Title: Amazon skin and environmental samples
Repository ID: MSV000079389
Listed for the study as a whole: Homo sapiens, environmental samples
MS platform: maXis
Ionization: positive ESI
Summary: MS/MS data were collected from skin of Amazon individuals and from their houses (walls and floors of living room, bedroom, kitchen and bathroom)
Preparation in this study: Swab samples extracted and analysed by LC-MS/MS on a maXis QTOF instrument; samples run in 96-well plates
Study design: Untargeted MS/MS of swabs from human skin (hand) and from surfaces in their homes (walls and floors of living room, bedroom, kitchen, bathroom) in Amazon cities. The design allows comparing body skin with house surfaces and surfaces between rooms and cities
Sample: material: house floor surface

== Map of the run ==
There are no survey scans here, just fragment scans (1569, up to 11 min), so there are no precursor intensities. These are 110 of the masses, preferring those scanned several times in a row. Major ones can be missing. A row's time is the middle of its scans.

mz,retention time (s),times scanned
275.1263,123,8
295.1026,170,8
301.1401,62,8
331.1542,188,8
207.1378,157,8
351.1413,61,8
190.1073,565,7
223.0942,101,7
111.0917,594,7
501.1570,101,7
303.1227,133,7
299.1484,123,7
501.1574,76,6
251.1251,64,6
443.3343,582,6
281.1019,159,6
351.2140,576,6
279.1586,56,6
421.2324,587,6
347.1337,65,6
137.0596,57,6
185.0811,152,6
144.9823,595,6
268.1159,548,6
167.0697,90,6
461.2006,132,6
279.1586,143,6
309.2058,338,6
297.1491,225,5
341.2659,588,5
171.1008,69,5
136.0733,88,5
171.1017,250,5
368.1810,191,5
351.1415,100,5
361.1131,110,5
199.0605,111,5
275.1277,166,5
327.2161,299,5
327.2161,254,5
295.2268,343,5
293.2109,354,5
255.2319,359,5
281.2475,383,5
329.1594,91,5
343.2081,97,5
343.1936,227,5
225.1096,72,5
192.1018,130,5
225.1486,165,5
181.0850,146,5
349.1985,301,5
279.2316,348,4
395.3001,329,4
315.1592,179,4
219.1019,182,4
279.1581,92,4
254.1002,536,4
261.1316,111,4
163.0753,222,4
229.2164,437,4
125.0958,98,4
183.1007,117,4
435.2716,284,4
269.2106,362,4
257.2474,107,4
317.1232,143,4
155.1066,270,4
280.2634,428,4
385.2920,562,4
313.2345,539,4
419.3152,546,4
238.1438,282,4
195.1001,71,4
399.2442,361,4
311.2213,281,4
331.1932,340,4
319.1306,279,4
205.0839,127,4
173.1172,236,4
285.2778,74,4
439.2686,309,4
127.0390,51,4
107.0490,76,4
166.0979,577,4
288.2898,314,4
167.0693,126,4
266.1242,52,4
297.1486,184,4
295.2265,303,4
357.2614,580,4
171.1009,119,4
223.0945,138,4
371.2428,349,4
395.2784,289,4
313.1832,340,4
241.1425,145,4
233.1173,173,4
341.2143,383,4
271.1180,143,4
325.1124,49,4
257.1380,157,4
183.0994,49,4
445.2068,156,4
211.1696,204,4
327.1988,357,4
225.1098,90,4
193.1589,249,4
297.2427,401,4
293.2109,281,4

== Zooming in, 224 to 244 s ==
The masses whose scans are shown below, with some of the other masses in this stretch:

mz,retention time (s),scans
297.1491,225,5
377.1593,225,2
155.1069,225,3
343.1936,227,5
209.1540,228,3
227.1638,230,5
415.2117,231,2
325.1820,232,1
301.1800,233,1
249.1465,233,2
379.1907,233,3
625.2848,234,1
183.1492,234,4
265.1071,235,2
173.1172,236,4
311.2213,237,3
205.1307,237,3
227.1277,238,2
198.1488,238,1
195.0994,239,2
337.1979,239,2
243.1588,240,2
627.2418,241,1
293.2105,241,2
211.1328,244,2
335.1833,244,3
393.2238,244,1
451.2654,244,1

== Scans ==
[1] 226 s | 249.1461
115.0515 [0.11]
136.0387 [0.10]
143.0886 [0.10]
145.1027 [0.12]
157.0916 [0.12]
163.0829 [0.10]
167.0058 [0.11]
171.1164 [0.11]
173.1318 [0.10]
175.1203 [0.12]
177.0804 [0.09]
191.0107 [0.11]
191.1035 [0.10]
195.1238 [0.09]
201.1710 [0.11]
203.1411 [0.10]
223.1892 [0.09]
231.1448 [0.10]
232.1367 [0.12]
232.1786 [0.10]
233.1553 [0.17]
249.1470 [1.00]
Ion formula probably C13H22NaO3+. A better scan would help confirm this.

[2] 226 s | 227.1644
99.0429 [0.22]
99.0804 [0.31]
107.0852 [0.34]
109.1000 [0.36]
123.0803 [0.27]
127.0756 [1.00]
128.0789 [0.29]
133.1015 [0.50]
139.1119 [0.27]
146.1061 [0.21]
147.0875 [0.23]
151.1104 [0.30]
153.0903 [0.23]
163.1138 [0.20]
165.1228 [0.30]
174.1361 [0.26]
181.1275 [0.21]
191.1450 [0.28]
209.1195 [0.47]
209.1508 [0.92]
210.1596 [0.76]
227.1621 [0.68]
Low-mass fragments fit 107.0852 C8H11+. No confident formula. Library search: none.

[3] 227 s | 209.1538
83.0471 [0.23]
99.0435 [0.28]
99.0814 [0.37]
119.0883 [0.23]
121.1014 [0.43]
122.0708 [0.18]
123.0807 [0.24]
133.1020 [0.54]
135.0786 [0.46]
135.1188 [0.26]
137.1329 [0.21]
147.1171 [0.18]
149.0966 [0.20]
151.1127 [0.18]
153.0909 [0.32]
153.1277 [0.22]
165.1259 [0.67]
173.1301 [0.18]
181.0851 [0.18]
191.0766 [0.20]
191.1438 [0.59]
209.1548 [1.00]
The ion is C13H21O2+.

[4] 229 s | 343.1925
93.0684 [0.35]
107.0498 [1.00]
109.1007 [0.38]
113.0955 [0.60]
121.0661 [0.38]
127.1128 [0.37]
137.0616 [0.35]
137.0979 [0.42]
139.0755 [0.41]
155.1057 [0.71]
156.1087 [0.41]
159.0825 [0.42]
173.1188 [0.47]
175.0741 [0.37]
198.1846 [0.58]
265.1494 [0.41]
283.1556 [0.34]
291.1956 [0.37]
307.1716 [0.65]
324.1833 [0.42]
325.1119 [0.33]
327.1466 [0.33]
Neutral losses: 2 H2O to 307.1716. Low-mass fragments fit 127.1128 C8H15O+, 109.1007 C8H13+, 107.0498 C7H7O+. No confident formula. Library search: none.

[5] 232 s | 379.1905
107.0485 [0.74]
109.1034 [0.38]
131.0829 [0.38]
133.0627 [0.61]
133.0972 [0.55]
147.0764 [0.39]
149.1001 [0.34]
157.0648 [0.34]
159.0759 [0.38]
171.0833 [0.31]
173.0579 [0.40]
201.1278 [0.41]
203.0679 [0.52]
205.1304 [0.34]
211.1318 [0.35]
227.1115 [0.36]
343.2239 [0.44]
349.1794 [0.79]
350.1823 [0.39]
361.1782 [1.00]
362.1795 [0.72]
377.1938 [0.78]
Ion formula probably C24H27O4+. A better scan would help confirm this. Some main peaks are unassigned, so the spectrum may be mixed.

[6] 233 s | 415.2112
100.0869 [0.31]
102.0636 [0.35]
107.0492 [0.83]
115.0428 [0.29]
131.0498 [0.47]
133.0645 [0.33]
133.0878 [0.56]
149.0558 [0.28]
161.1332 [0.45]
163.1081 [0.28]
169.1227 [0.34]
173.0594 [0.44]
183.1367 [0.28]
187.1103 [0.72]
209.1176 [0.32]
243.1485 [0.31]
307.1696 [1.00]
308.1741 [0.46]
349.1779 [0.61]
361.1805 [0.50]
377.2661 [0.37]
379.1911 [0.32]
Ion formula probably C24H31O6+.

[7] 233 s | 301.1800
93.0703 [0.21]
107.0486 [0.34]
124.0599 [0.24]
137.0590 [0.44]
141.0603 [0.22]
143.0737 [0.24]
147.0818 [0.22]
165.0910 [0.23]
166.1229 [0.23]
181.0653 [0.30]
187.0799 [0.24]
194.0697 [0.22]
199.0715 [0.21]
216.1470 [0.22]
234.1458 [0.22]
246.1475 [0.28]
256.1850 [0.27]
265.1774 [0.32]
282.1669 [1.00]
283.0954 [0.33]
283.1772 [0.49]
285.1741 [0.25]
Ion formula probably C19H25O3+. Some main peaks are unassigned, so the spectrum may be mixed.

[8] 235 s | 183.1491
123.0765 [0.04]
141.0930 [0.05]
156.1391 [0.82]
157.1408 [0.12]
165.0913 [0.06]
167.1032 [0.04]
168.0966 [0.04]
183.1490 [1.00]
Ion C10H19N2O+, likely [M+H]+ of C10H18N2O; structure open. A better scan would help confirm this. Confidence 0.92.
Annotated peaks: 156.1391 C9H18NO+; 183.1490 C10H19N2O+ precursor

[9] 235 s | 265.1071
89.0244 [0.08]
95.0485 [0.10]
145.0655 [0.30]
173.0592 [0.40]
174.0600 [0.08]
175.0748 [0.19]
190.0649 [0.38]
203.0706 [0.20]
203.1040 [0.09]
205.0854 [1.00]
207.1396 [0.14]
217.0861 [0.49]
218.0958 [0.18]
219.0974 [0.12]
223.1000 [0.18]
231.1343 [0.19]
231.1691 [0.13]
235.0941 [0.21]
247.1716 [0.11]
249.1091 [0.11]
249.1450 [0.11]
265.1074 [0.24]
The ion is C14H17O5+. Confidence 1.00.
Annotated peaks: 89.0244 C3H5O3+; 95.0485 C6H7O+; 145.0655 C10H9O+; 173.0592 C11H9O2+; 175.0748 C11H11O2+; 203.0706 C12H11O3+; 205.0854 C12H13O3+; 217.0861 C13H13O3+; 265.1074 C14H17O5+ precursor

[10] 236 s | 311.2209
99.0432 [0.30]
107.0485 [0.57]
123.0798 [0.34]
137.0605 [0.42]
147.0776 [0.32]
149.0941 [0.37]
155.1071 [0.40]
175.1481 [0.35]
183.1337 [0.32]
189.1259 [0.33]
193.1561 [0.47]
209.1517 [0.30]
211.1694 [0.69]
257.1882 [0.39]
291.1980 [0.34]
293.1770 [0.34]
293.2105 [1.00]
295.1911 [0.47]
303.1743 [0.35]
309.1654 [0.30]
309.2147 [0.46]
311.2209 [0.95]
Ion formula probably C18H31O4+.

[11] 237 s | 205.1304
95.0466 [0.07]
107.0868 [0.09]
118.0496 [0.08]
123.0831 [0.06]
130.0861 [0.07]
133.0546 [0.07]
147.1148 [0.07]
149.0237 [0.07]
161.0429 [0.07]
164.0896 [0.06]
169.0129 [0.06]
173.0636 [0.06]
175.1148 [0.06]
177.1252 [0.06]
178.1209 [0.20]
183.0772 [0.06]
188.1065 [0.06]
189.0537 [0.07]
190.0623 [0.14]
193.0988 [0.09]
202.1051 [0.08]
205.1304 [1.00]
Low-mass fragments fit 118.0496 C4H8NO3+. No confident formula. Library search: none.

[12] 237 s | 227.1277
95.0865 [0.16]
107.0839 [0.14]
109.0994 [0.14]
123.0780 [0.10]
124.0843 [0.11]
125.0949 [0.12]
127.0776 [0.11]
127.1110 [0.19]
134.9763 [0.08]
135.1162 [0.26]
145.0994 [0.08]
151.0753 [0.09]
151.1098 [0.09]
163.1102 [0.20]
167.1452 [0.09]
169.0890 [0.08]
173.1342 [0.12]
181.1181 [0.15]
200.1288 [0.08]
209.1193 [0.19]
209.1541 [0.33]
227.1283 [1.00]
The ion is C12H19O4+.

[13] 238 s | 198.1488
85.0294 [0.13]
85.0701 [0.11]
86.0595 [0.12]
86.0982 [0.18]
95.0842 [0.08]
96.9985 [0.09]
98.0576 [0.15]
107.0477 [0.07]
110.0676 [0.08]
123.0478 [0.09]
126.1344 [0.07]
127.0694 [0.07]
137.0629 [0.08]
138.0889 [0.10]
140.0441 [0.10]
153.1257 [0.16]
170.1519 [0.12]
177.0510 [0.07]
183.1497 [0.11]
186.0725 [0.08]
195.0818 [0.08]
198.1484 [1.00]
Ion C11H20NO2+, likely [M+H]+ of C11H19NO2; structure open.

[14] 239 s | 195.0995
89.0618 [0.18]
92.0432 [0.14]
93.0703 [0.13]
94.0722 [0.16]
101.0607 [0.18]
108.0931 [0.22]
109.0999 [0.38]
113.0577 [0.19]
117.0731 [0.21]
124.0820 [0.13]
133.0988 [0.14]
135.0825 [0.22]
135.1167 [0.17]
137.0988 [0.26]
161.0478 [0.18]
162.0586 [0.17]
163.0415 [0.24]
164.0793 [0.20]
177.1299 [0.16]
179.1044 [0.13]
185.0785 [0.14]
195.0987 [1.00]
Ion formula probably C9H16NaO3+.

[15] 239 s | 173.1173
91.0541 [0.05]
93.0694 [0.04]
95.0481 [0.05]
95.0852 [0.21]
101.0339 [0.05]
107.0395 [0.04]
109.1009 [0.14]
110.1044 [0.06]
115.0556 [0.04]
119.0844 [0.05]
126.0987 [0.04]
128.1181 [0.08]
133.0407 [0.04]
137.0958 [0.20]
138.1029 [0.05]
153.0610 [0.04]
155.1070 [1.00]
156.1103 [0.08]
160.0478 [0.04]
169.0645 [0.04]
Ion C9H17O3+, likely [M+H]+ of C9H16O3; structure open. Confidence 0.92.
Annotated peaks: 91.0541 C7H7+; 93.0694 C7H9+; 95.0481 C6H7O+; 95.0852 C7H11+; 109.1009 C8H13+; 137.0958 C9H13O+; 155.1070 C9H15O2+
Chance of each structure for C9H16O3 [M+H]+: 4-oxononanoic acid, CCCCCC(=O)CCC(=O)O (0.19); 6-(2-hydroxybutyl)oxan-2-one, CCC(O)CC1CCCC(=O)O1 (0.06); other (0.75)

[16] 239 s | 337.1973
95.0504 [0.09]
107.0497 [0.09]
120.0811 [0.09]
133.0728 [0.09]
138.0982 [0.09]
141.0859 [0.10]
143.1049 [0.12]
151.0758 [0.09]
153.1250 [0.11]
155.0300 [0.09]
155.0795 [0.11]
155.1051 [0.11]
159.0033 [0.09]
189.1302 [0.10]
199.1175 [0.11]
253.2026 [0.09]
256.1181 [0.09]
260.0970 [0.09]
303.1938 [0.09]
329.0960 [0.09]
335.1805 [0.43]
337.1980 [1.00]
Low-mass fragments fit 120.0811 C8H10N+, 107.0497 C7H7O+. No confident formula. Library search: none.

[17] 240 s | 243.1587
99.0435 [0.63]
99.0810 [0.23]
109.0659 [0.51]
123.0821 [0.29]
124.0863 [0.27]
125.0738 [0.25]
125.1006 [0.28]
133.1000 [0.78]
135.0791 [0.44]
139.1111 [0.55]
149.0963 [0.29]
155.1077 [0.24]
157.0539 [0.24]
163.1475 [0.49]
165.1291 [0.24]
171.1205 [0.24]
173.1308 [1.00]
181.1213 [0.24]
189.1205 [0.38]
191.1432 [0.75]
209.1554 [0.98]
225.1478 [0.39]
Ion formula probably C13H23O4+. A better scan would help confirm this.

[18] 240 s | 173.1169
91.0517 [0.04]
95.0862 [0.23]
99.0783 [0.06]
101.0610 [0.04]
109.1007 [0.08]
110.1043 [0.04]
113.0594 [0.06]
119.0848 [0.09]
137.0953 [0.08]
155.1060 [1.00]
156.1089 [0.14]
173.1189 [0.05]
Ion C9H17O3+, likely [M+H]+ of C9H16O3; structure open. Confidence 0.95.
Annotated peaks: 95.0862 C7H11+; 109.1007 C8H13+; 113.0594 C6H9O2+; 119.0848 C9H11+; 137.0953 C9H13O+; 155.1060 C9H15O2+; 173.1189 C9H17O3+ precursor
Chance of each structure for C9H16O3 [M+H]+: 4-oxononanoic acid, CCCCCC(=O)CCC(=O)O (0.20); 6-(2-hydroxybutyl)oxan-2-one, CCC(O)CC1CCCC(=O)O1 (0.06); other (0.74)

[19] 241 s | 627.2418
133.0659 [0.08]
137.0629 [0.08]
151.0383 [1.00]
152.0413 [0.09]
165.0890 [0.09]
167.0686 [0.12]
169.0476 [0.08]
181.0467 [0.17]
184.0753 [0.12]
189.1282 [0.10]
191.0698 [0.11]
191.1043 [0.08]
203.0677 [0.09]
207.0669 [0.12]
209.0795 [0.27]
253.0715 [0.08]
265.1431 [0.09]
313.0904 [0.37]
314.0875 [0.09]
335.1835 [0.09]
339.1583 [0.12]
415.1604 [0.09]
No confident formula. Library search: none.

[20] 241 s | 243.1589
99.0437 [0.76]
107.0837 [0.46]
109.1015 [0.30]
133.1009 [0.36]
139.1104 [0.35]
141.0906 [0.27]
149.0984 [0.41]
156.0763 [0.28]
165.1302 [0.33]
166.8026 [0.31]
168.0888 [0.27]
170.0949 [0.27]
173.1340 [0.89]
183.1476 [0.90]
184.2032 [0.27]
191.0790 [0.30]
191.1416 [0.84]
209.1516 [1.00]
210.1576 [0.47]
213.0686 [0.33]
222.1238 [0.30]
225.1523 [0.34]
Low-mass fragments fit 109.1015 C8H13+. No confident formula. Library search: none.

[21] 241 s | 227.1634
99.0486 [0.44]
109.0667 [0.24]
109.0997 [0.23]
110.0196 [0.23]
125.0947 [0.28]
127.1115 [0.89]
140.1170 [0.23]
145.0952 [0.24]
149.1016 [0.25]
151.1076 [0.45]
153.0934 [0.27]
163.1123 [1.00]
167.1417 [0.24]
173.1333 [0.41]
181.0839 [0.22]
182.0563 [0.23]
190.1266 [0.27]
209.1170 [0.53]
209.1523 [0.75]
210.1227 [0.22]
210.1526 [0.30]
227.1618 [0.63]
Neutral losses: H2O to 209.1523, C2H4O2 to 167.1417. Formula candidates: C13H23O3+ 0.56. If C13H23O3+: peaks explained: 209.1523 C13H21O2+, 173.1333 C13H17+, 163.1123 C11H15O+, 127.1115 C8H15O+. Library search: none.

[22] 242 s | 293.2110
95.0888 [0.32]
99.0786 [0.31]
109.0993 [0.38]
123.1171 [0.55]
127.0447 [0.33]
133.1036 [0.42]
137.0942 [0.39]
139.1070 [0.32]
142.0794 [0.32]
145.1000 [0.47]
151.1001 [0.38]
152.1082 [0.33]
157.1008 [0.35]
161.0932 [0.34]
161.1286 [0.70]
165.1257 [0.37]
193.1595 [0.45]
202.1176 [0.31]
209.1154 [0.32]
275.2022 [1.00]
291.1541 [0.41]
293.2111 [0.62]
The ion is C18H29O3+.

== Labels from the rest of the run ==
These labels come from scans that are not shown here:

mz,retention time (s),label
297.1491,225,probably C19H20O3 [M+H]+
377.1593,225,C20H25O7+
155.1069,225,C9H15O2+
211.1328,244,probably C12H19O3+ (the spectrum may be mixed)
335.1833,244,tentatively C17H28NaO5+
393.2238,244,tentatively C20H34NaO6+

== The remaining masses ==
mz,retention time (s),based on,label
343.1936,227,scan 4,unassigned
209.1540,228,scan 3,probably C13H21O2+
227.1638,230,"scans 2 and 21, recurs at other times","unassigned (perhaps background, or a peak's tail)"
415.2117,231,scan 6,tentatively C24H31O6+
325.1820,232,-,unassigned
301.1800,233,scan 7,tentatively C19H25O3+ (the spectrum may be mixed)
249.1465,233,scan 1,tentatively C13H22NaO3+
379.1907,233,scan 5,tentatively C24H27O4+ (the spectrum may be mixed)
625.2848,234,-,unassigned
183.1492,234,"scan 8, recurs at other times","probably C10H18N2O [M+H]+ (perhaps background, or a peak's tail)"
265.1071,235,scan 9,C14H17O5+
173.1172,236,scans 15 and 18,probably C9H16O3 [M+H]+
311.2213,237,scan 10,tentatively C18H31O4+
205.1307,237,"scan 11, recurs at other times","unassigned (perhaps background, or a peak's tail)"
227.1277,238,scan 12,probably C12H19O4+
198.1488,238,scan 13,probably C11H19NO2 [M+H]+
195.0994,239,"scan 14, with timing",probably [M+Na]+ of the molecule that gives 173.1172 (C9H16O3)
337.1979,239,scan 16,unassigned
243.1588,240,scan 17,tentatively C13H23O4+
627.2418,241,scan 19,unassigned
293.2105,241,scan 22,probably C18H29O3+
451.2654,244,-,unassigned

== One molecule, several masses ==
- At 236 s, 2 masses probably come from one molecule, C9H16O3: 173.1172 [M+H]+ and 195.0994 [M+Na]+.